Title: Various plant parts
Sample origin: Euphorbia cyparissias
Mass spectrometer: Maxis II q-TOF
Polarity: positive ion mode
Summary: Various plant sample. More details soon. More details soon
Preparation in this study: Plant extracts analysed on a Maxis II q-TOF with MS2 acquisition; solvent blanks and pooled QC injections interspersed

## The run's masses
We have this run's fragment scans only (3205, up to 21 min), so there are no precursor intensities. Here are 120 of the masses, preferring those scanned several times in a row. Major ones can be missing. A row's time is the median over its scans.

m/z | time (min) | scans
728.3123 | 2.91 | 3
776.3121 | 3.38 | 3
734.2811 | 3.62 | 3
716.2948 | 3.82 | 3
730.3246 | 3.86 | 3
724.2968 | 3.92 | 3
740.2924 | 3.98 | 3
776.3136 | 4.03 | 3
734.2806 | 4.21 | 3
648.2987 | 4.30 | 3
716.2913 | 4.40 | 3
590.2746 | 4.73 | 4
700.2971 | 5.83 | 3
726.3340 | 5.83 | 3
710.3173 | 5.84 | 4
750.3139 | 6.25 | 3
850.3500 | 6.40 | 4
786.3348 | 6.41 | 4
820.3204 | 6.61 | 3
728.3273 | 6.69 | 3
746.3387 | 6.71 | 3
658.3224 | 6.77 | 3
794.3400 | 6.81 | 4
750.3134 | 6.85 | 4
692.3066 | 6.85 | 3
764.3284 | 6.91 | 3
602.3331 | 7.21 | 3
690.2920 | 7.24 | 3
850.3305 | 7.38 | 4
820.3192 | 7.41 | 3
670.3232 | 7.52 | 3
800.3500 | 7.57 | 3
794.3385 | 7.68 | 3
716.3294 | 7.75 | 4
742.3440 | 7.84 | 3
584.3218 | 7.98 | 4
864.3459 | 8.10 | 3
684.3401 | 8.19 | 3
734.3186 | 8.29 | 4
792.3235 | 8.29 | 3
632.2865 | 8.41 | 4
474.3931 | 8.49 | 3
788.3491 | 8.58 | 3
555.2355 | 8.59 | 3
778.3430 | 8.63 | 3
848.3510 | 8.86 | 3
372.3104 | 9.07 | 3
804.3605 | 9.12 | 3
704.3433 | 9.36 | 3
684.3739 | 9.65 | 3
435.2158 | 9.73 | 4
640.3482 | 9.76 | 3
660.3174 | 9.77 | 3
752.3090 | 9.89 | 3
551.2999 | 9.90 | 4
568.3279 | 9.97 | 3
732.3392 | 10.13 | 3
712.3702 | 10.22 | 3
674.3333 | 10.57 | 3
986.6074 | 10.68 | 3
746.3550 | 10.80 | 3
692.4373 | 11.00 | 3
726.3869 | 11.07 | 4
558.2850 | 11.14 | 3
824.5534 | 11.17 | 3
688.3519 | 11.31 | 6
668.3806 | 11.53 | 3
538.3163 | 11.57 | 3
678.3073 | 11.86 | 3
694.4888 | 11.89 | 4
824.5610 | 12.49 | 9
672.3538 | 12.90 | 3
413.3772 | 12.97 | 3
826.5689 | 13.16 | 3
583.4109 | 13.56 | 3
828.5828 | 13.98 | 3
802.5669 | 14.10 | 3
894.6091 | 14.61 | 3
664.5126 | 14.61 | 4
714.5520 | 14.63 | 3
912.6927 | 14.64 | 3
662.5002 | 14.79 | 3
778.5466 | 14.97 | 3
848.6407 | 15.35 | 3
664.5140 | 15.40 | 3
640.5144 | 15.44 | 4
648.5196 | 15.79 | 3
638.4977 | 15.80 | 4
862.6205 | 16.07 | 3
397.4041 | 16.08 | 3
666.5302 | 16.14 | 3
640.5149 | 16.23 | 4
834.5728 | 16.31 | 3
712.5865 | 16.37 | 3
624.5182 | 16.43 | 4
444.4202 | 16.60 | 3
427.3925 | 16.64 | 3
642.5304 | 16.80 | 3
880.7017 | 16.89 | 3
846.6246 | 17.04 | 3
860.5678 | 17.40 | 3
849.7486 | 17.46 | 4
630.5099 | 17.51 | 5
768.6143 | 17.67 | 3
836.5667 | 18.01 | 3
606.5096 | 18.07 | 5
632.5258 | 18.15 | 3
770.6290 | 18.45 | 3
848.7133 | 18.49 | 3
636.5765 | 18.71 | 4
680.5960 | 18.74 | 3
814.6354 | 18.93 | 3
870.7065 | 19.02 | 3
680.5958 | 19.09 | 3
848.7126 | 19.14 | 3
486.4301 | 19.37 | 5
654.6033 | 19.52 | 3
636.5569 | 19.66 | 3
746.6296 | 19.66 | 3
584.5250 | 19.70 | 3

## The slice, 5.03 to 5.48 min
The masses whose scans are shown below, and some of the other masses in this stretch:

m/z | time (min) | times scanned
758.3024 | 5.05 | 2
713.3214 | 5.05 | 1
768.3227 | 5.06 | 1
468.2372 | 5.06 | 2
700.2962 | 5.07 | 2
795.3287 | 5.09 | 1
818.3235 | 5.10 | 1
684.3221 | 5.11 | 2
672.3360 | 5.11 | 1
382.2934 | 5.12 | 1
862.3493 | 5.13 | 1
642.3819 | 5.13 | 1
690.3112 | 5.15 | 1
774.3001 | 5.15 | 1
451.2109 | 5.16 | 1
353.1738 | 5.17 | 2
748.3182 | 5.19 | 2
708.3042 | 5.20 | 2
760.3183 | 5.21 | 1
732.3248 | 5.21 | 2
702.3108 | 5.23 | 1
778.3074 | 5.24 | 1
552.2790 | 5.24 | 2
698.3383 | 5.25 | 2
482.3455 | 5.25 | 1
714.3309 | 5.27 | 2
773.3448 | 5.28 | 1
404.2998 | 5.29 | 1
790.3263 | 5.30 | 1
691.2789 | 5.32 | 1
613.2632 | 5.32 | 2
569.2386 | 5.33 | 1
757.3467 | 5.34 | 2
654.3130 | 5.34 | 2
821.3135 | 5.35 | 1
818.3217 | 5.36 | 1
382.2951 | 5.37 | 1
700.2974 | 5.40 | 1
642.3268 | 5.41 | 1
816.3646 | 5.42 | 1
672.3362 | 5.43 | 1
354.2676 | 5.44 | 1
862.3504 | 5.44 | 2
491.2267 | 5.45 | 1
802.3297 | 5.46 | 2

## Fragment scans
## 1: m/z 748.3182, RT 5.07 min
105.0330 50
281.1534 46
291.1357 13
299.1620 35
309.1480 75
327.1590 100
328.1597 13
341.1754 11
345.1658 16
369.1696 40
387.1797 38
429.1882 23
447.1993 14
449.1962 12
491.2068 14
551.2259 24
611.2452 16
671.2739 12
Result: C37H50NO15+; most likely C37H46O15 as [M+NH4]+. No structure assigned. Likely class: Carboxylic acids and derivatives.
Peaks: m/z 105.0330 C7H5O+; m/z 281.1534 C19H21O2+; m/z 291.1357 C20H19O2+; m/z 299.1620 C19H23O3+; m/z 309.1480 C20H21O3+; m/z 327.1590 C20H23O4+; m/z 341.1754 C21H25O4+; m/z 345.1658 C27H21+; m/z 369.1696 C22H25O5+; m/z 387.1797 C22H27O6+; m/z 429.1882 C24H29O7+; m/z 447.1993 C24H31O8+; m/z 449.1962 C27H29O6+; m/z 491.2068 C29H31O7+; m/z 551.2259 C31H35O9+ (C6H15NO6 lost); m/z 611.2452 C33H39O11+ (C4H11NO4 lost); m/z 671.2739 C35H43O13+ (C2H7NO2 lost)

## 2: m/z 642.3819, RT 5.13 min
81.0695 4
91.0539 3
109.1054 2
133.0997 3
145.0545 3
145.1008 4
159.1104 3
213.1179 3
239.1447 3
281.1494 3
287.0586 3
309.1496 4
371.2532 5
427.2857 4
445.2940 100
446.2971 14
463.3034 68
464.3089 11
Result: C33H56NO11+; most likely C33H52O11 as [M+NH4]+. No structure assigned.
Peaks: m/z 81.0695 C6H9+; m/z 145.1008 C11H13+; m/z 445.2940 C27H41O5+ (C6H15NO6 lost); m/z 463.3034 C27H43O6+ (C6H13NO5 lost)

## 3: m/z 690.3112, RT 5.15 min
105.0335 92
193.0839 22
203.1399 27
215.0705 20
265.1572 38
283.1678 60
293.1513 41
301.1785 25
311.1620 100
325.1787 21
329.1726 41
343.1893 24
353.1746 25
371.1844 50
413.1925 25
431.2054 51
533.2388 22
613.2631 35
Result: C35H48NO13+; most likely C35H44O13 as [M+NH4]+. No structure assigned.
Peaks: m/z 105.0335 C7H5O+; m/z 215.0705 C13H11O3+; m/z 265.1572 C19H21O+; m/z 283.1678 C19H23O2+; m/z 293.1513 C20H21O2+; m/z 301.1785 C19H25O3+; m/z 311.1620 C20H23O3+; m/z 325.1787 C21H25O3+; m/z 329.1726 C20H25O4+; m/z 343.1893 C21H27O4+; m/z 353.1746 C22H25O4+; m/z 371.1844 C22H27O5+; m/z 431.2054 C24H31O7+; m/z 533.2388 C28H37O10+ (C7H11NO3 lost); m/z 613.2631 C33H41O11+ (C2H7NO2 lost)

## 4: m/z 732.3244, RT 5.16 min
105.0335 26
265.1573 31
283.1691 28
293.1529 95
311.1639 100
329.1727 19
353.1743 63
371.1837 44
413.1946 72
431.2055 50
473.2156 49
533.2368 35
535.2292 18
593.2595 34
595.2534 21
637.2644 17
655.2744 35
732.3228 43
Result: C37H50NO14+; most likely C37H46O14 as [M+NH4]+. No structure assigned.
Peaks: m/z 105.0335 C7H5O+; m/z 265.1573 C19H21O+; m/z 283.1691 C19H23O2+; m/z 293.1529 C20H21O2+; m/z 311.1639 C20H23O3+; m/z 329.1727 C20H25O4+; m/z 353.1743 C22H25O4+; m/z 371.1837 C22H27O5+; m/z 413.1946 C24H29O6+; m/z 431.2055 C24H31O7+; m/z 473.2156 C26H33O8+; m/z 533.2368 C28H37O10+ (C9H13NO4 lost); m/z 535.2292 C31H35O8+ (C6H15NO6 lost); m/z 593.2595 C30H41O12+ (C7H9NO2 lost); m/z 595.2534 C33H39O10+ (C4H11NO4 lost); m/z 637.2644 C35H41O11+; m/z 655.2744 C35H43O12+ (C2H7NO2 lost); m/z 732.3228 C37H50NO14+ (precursor)

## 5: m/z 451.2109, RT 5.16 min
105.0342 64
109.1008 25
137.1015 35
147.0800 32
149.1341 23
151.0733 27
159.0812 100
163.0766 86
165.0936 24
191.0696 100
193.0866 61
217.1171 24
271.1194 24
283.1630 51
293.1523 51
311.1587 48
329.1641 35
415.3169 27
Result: Best ion formula, uncertain: C27H31O6+.
Peaks: m/z 105.0342 C7H5O+; m/z 109.1008 C8H13+; m/z 147.0800 C10H11O+; m/z 159.0812 C11H11O+; m/z 163.0766 C10H11O2+; m/z 191.0696 C11H11O3+; m/z 193.0866 C11H13O3+; m/z 271.1194 C13H19O6+ (C14H12 lost); m/z 293.1523 C20H21O2+ (C7H10O4 lost)

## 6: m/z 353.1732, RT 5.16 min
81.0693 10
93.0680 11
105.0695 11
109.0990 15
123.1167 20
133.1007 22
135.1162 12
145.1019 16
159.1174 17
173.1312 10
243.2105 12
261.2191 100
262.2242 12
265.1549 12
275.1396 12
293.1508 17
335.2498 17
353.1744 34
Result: Best ion formula, uncertain: C22H25O4+. Possibly formed in the source.

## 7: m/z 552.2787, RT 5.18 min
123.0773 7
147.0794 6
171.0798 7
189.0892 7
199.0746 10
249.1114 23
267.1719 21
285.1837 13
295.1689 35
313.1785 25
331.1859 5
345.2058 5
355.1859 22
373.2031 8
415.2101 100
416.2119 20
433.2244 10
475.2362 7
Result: The ion is C28H42NO10+. Likely class: Prenol lipids.
Peaks: m/z 147.0794 C10H11O+; m/z 171.0798 C12H11O+; m/z 199.0746 C13H11O2+; m/z 249.1114 C14H17O4+; m/z 285.1837 C19H25O2+; m/z 295.1689 C20H23O2+; m/z 313.1785 C20H25O3+; m/z 345.2058 C21H29O4+; m/z 415.2101 C24H31O6+ (C4H11NO4 lost); m/z 475.2362 C26H35O8+ (C2H7NO2 lost)

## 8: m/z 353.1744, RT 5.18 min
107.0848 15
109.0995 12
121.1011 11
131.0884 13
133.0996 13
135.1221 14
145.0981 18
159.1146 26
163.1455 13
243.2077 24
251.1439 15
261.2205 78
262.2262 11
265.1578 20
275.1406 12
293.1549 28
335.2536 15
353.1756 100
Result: Mass differences fit C2H4O2 to 293.1549. By mass alone: 121.1011 C9H13+.

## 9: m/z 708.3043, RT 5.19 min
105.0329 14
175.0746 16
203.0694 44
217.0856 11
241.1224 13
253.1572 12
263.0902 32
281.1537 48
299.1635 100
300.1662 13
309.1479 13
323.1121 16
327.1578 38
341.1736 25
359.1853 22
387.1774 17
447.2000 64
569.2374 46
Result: C38H46NO12+; most likely C38H42O12 as [M+NH4]+. No structure assigned.
Peaks: m/z 105.0329 C7H5O+; m/z 175.0746 C11H11O2+; m/z 203.0694 C12H11O3+; m/z 217.0856 C13H13O3+; m/z 241.1224 C16H17O2+; m/z 253.1572 C18H21O+; m/z 263.0902 C14H15O5+; m/z 281.1537 C19H21O2+; m/z 299.1635 C19H23O3+; m/z 309.1479 C20H21O3+; m/z 323.1121 C16H19O7+; m/z 327.1578 C20H23O4+; m/z 341.1736 C21H25O4+; m/z 359.1853 C21H27O5+; m/z 447.2000 C24H31O8+; m/z 569.2374 C31H37O10+ (C7H9NO2 lost)

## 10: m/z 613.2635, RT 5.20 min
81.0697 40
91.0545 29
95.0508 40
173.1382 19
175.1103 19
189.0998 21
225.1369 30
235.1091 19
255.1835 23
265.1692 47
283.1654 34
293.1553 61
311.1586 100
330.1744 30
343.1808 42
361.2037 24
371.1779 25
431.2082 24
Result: By mass alone: 91.0545 C7H7+, 81.0697 C6H9+.

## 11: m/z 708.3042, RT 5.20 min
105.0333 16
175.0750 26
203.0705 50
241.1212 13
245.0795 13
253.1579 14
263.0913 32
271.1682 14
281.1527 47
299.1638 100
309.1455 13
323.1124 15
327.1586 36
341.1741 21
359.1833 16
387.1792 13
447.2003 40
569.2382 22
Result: C38H46NO12+; most likely C38H42O12 as [M+NH4]+. No structure assigned.
Peaks: m/z 105.0333 C7H5O+; m/z 175.0750 C11H11O2+; m/z 203.0705 C12H11O3+; m/z 241.1212 C16H17O2+; m/z 245.0795 C14H13O4+; m/z 253.1579 C18H21O+; m/z 263.0913 C14H15O5+; m/z 271.1682 C18H23O2+; m/z 281.1527 C19H21O2+; m/z 299.1638 C19H23O3+; m/z 323.1124 C16H19O7+; m/z 327.1586 C20H23O4+; m/z 341.1741 C21H25O4+; m/z 359.1833 C21H27O5+; m/z 387.1792 C22H27O6+; m/z 447.2003 C24H31O8+; m/z 569.2382 C31H37O10+ (C7H9NO2 lost)

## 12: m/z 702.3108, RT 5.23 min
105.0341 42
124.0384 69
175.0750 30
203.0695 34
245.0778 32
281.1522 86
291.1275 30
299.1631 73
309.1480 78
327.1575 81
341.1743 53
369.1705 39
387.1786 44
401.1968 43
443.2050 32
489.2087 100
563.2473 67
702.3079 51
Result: The ion is C36H48NO13+.
Peaks: m/z 105.0341 C7H5O+; m/z 175.0750 C11H11O2+; m/z 203.0695 C12H11O3+; m/z 281.1522 C19H21O2+; m/z 291.1275 C19H17NO2+•; m/z 299.1631 C19H23O3+; m/z 309.1480 C20H21O3+; m/z 327.1575 C20H23O4+; m/z 341.1743 C21H25O4+; m/z 369.1705 C22H25O5+; m/z 387.1786 C22H27O6+; m/z 401.1968 C23H29O6+; m/z 443.2050 C25H31O7+; m/z 489.2087 C26H33O9+; m/z 563.2473 C29H39O11+ (C7H9NO2 lost); m/z 702.3079 C36H48NO13+ (precursor)

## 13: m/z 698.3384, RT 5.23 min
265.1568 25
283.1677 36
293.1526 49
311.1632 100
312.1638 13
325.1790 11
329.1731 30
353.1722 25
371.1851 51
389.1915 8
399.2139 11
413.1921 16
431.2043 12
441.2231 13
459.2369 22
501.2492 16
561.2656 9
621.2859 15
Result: C34H52NO14+; most likely C34H48O14 as [M+NH4]+. No structure assigned.
Peaks: m/z 265.1568 C19H21O+; m/z 283.1677 C19H23O2+; m/z 293.1526 C20H21O2+; m/z 311.1632 C20H23O3+; m/z 325.1790 C21H25O3+; m/z 329.1731 C20H25O4+; m/z 353.1722 C22H25O4+; m/z 371.1851 C22H27O5+; m/z 399.2139 C24H31O5+; m/z 431.2043 C24H31O7+; m/z 459.2369 C26H35O7+; m/z 501.2492 C28H37O8+ (C6H15NO6 lost); m/z 561.2656 C30H41O10+ (C4H11NO4 lost); m/z 621.2859 C32H45O12+ (C2H7NO2 lost)

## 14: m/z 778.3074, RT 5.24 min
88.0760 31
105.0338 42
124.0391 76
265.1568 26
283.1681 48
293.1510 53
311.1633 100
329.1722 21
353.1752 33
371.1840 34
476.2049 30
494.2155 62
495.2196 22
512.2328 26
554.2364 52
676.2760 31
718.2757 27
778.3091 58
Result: C41H48NO14+; most likely C41H47NO14 as [M+H]+. No structure assigned.
Peaks: m/z 88.0760 C4H10NO+; m/z 105.0338 C7H5O+; m/z 124.0391 C6H6NO2+; m/z 265.1568 C19H21O+; m/z 283.1681 C19H23O2+; m/z 311.1633 C20H23O3+; m/z 329.1722 C20H25O4+; m/z 353.1752 C22H25O4+; m/z 371.1840 C22H27O5+; m/z 476.2049 C28H30NO6+; m/z 494.2155 C28H32NO7+; m/z 512.2328 C21H38NO13+; m/z 554.2364 C30H36NO9+; m/z 676.2760 C37H42NO11+ (C4H6O3 lost); m/z 778.3091 C41H48NO14+ (precursor)
Possible structures for C41H47NO14 [M+H]+ (probability): Kansuinin e, C=C1C(OC(C)=O)C(OC(=O)c2ccccc2)C(OC(=O)c2cccnc2)C(C)(C)C2OC2C(C)C(=O)C2(OC(C)=O)CC(C)C(OC(C)=O)C2C1OC(C)=O: 0.10; something else: 0.90

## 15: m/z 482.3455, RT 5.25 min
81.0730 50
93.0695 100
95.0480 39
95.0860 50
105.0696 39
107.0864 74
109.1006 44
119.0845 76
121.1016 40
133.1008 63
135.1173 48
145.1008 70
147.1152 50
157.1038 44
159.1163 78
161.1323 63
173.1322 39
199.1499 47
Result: The ion is C27H48NO6+.
Peaks: m/z 93.0695 C7H9+; m/z 95.0480 C6H7O+; m/z 95.0860 C7H11+; m/z 105.0696 C8H9+; m/z 107.0864 C8H11+; m/z 109.1006 C8H13+; m/z 119.0845 C9H11+; m/z 121.1016 C9H13+; m/z 133.1008 C10H13+; m/z 135.1173 C10H15+; m/z 145.1008 C11H13+; m/z 159.1163 C12H15+; m/z 161.1323 C12H17+; m/z 173.1322 C13H17+

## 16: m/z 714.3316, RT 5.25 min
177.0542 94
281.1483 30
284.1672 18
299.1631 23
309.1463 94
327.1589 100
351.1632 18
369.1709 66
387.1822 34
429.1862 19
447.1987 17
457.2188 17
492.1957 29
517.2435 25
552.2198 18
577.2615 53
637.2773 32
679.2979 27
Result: Best ion formula, uncertain: C34H52NO15+.
Peaks: m/z 177.0542 C10H9O3+; m/z 299.1631 C19H23O3+; m/z 309.1463 C20H21O3+; m/z 327.1589 C20H23O4+; m/z 351.1632 C15H27O9+; m/z 369.1709 C22H25O5+; m/z 387.1822 C22H27O6+; m/z 447.1987 C24H31O8+; m/z 457.2188 C26H33O7+; m/z 492.1957 C17H34NO15+; m/z 517.2435 C28H37O9+ (C6H15NO6 lost); m/z 552.2198 C27H36O12+•; m/z 577.2615 C30H41O11+ (C4H11NO4 lost); m/z 637.2773 C31H43NO13+•; m/z 679.2979 C34H47O14+ (H2O + NH3 lost)

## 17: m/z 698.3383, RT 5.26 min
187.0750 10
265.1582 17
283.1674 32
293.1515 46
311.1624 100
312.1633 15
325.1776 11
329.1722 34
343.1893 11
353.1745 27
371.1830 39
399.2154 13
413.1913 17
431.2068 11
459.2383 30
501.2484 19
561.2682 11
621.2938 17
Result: C34H52NO14+; most likely C34H48O14 as [M+NH4]+. No structure assigned.
Peaks: m/z 187.0750 C12H11O2+; m/z 265.1582 C19H21O+; m/z 283.1674 C19H23O2+; m/z 293.1515 C20H21O2+; m/z 311.1624 C20H23O3+; m/z 325.1776 C21H25O3+; m/z 329.1722 C20H25O4+; m/z 343.1893 C21H27O4+; m/z 353.1745 C22H25O4+; m/z 371.1830 C22H27O5+; m/z 399.2154 C24H31O5+; m/z 431.2068 C24H31O7+; m/z 459.2383 C26H35O7+; m/z 501.2484 C28H37O8+ (C6H15NO6 lost); m/z 561.2682 C30H41O10+ (C4H11NO4 lost); m/z 621.2938 C32H45O12+ (C2H7NO2 lost)

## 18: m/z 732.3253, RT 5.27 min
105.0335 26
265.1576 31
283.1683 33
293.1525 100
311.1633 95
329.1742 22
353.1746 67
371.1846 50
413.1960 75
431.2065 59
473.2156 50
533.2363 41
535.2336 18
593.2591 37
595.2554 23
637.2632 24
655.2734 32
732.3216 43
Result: C37H50NO14+; most likely C37H46O14 as [M+NH4]+. No structure assigned.
Peaks: m/z 105.0335 C7H5O+; m/z 265.1576 C19H21O+; m/z 283.1683 C19H23O2+; m/z 293.1525 C20H21O2+; m/z 311.1633 C20H23O3+; m/z 329.1742 C20H25O4+; m/z 353.1746 C22H25O4+; m/z 371.1846 C22H27O5+; m/z 413.1960 C24H29O6+; m/z 431.2065 C24H31O7+; m/z 473.2156 C26H33O8+; m/z 533.2363 C28H37O10+ (C9H13NO4 lost); m/z 535.2336 C31H35O8+ (C6H15NO6 lost); m/z 593.2591 C30H41O12+ (C7H9NO2 lost); m/z 595.2554 C33H39O10+ (C4H11NO4 lost); m/z 637.2632 C35H41O11+; m/z 655.2734 C35H43O12+ (C2H7NO2 lost); m/z 732.3216 C37H50NO14+ (precursor)

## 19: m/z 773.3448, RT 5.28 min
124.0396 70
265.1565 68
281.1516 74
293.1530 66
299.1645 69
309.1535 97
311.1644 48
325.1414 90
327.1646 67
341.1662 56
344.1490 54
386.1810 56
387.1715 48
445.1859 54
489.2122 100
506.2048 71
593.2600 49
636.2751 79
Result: Best ion formula, uncertain: C39H53N2O14+.
Peaks: m/z 124.0396 C6H6NO2+; m/z 265.1565 C14H21N2O3+; m/z 293.1530 C20H21O2+; m/z 299.1645 C19H23O3+; m/z 309.1535 C13H25O8+; m/z 311.1644 C20H23O3+; m/z 327.1646 C13H27O9+; m/z 341.1662 C23H21N2O+; m/z 344.1490 C19H22NO5+; m/z 386.1810 C18H28NO8+; m/z 445.1859 C24H29O8+; m/z 489.2122 C26H33O9+; m/z 636.2751 C32H44O13+•
Possible structures for C39H49NO14 [M+NH4]+ (probability): CCC(C)C(=O)OC1C(=O)C23COC(C)(C(OC(C)=O)C4(OC(C)=O)CC(C)C(OC(=O)c5cccnc5)C4C2OC(C)=O)C3C2C1CC2(C)OC(C)=O: 0.20; something else: 0.80

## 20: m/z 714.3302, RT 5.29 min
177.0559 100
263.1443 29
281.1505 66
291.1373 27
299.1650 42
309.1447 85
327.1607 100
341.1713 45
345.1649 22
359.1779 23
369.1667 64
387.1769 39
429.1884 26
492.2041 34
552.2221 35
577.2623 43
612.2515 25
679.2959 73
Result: Best ion formula, uncertain: C34H52NO15+.
Peaks: m/z 177.0559 C10H9O3+; m/z 263.1443 C19H19O+; m/z 291.1373 C20H19O2+; m/z 299.1650 C19H23O3+; m/z 327.1607 C20H23O4+; m/z 345.1649 C27H21+; m/z 359.1779 C28H23+; m/z 369.1667 C29H21+; m/z 387.1769 C29H23O+; m/z 429.1884 C24H29O7+; m/z 552.2221 C27H36O12+•; m/z 577.2623 C30H41O11+ (C4H11NO4 lost); m/z 679.2959 C34H47O14+ (H2O + NH3 lost)

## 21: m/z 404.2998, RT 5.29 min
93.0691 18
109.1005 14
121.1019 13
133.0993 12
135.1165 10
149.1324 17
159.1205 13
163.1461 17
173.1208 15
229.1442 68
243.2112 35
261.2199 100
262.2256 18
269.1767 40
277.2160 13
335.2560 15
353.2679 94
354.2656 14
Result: C21H42NO6+; most likely C21H38O6 as [M+NH4]+. No structure assigned.
Peaks: m/z 93.0691 C7H9+; m/z 109.1005 C8H13+; m/z 121.1019 C9H13+; m/z 135.1165 C10H15+; m/z 149.1324 C11H17+; m/z 173.1208 C12H15N+•; m/z 229.1442 C12H21O4+ (C9H21NO2 lost); m/z 243.2112 C18H27+; m/z 261.2199 C18H29O+; m/z 277.2160 C18H29O2+; m/z 354.2656 C20H36NO4+

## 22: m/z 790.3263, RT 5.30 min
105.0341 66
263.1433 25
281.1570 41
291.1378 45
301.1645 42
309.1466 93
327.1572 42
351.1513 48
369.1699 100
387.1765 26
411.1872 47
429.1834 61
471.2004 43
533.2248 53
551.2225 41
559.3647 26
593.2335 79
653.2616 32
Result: The ion is C39H52NO16+.
Peaks: m/z 105.0341 C7H5O+; m/z 263.1433 C19H19O+; m/z 291.1378 C20H19O2+; m/z 301.1645 C15H25O6+; m/z 309.1466 C20H21O3+; m/z 327.1572 C20H23O4+; m/z 369.1699 C22H25O5+; m/z 387.1765 C29H23O+; m/z 411.1872 C17H31O11+; m/z 429.1834 C31H25O2+; m/z 471.2004 C26H31O8+; m/z 533.2248 C24H37O13+; m/z 551.2225 C23H37NO14+•; m/z 653.2616 C35H41O12+ (C4H11NO4 lost)

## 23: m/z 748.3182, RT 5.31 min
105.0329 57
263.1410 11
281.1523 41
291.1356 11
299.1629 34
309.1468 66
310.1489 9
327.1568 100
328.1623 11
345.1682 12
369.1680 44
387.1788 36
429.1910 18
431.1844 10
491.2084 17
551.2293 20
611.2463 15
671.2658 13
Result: C37H50NO15+; most likely C37H46O15 as [M+NH4]+. No structure assigned.
Peaks: m/z 105.0329 C7H5O+; m/z 263.1410 C19H19O+; m/z 281.1523 C19H21O2+; m/z 299.1629 C19H23O3+; m/z 309.1468 C20H21O3+; m/z 327.1568 C20H23O4+; m/z 345.1682 C20H25O5+; m/z 369.1680 C22H25O5+; m/z 387.1788 C22H27O6+; m/z 429.1910 C24H29O7+; m/z 431.1844 C27H27O5+; m/z 611.2463 C33H39O11+ (C4H11NO4 lost); m/z 671.2658 C35H43O13+ (C2H7NO2 lost)

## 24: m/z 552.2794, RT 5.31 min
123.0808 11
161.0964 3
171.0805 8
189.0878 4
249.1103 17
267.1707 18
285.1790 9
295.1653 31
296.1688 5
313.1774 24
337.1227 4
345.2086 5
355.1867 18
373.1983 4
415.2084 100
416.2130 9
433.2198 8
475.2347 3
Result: C28H42NO10+; most likely C28H38O10 as [M+NH4]+. No structure assigned.
Peaks: m/z 123.0808 C8H11O+; m/z 171.0805 C12H11O+; m/z 249.1103 C14H17O4+; m/z 313.1774 C20H25O3+; m/z 345.2086 C21H29O4+; m/z 415.2084 C24H31O6+ (C4H11NO4 lost); m/z 433.2198 C24H33O7+ (C4H9NO3 lost)
Possible structures for C28H38O10 [M+NH4]+ (probability): C=C1C(OC(C)=O)CC(=O)C(C)(C)C=CC(C)C(=O)C2(OC(C)=O)CC(C)C(OC(C)=O)C2C1OC(C)=O: 0.12; CC(=O)OC1C(=O)C(C)=CC23OC2(CC(C)C3OC(C)=O)C(OC(C)=O)C(C)C(OC(C)=O)C2C1C2(C)C: 0.08; something else: 0.80

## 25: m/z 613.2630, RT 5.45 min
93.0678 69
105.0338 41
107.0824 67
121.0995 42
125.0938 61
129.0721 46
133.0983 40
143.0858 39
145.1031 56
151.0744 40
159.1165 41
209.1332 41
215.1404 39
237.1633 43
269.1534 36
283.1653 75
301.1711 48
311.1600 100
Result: Best ion formula, uncertain: C33H41O11+. This scan alone may not settle the call. Some main peaks are unassigned, so the spectrum may be mixed.

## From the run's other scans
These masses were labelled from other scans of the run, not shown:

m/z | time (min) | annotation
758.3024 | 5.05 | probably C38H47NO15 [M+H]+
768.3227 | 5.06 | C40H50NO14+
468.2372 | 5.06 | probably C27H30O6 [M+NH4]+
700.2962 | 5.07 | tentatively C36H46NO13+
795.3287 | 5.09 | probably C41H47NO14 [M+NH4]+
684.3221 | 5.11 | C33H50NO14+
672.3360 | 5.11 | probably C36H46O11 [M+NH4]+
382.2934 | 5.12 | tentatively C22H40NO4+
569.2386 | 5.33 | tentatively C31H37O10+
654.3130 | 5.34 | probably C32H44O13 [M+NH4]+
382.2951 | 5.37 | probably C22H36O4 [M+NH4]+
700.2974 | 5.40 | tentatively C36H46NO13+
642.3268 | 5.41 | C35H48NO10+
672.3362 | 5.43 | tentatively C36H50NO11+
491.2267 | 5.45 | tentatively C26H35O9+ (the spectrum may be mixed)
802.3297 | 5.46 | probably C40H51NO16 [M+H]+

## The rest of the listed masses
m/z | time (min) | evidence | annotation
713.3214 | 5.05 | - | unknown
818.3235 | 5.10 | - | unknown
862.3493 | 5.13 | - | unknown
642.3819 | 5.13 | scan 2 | probably C33H52O11 [M+NH4]+
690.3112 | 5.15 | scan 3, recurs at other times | probably C35H44O13 [M+NH4]+ (perhaps background, or a peak's tail)
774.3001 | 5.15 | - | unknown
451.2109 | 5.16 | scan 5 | tentatively C27H31O6+
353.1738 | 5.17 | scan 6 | tentatively C22H25O4+
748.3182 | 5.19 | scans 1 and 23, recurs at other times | probably C37H46O15 [M+NH4]+ (perhaps background, or a peak's tail)
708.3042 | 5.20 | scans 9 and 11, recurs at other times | probably C38H42O12 [M+NH4]+ (perhaps background, or a peak's tail)
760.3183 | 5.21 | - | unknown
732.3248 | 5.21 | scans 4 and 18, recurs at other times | probably C37H46O14 [M+NH4]+ (perhaps background, or a peak's tail)
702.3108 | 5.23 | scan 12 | C36H48NO13+
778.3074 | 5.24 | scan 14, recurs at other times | probably C41H47NO14 [M+H]+ (perhaps background, or a peak's tail)
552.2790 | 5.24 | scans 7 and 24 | probably C28H38O10 [M+NH4]+
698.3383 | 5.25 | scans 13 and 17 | probably C34H48O14 [M+NH4]+
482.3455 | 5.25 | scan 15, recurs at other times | C27H48NO6+ (perhaps background, or a peak's tail)
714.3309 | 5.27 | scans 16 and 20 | tentatively C34H52NO15+
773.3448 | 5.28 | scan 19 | tentatively C39H53N2O14+
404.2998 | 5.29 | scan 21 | probably C21H38O6 [M+NH4]+
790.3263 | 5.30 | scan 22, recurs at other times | C39H52NO16+ (perhaps background, or a peak's tail)
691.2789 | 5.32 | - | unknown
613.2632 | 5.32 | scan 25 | tentatively C33H41O11+ (the spectrum may be mixed)
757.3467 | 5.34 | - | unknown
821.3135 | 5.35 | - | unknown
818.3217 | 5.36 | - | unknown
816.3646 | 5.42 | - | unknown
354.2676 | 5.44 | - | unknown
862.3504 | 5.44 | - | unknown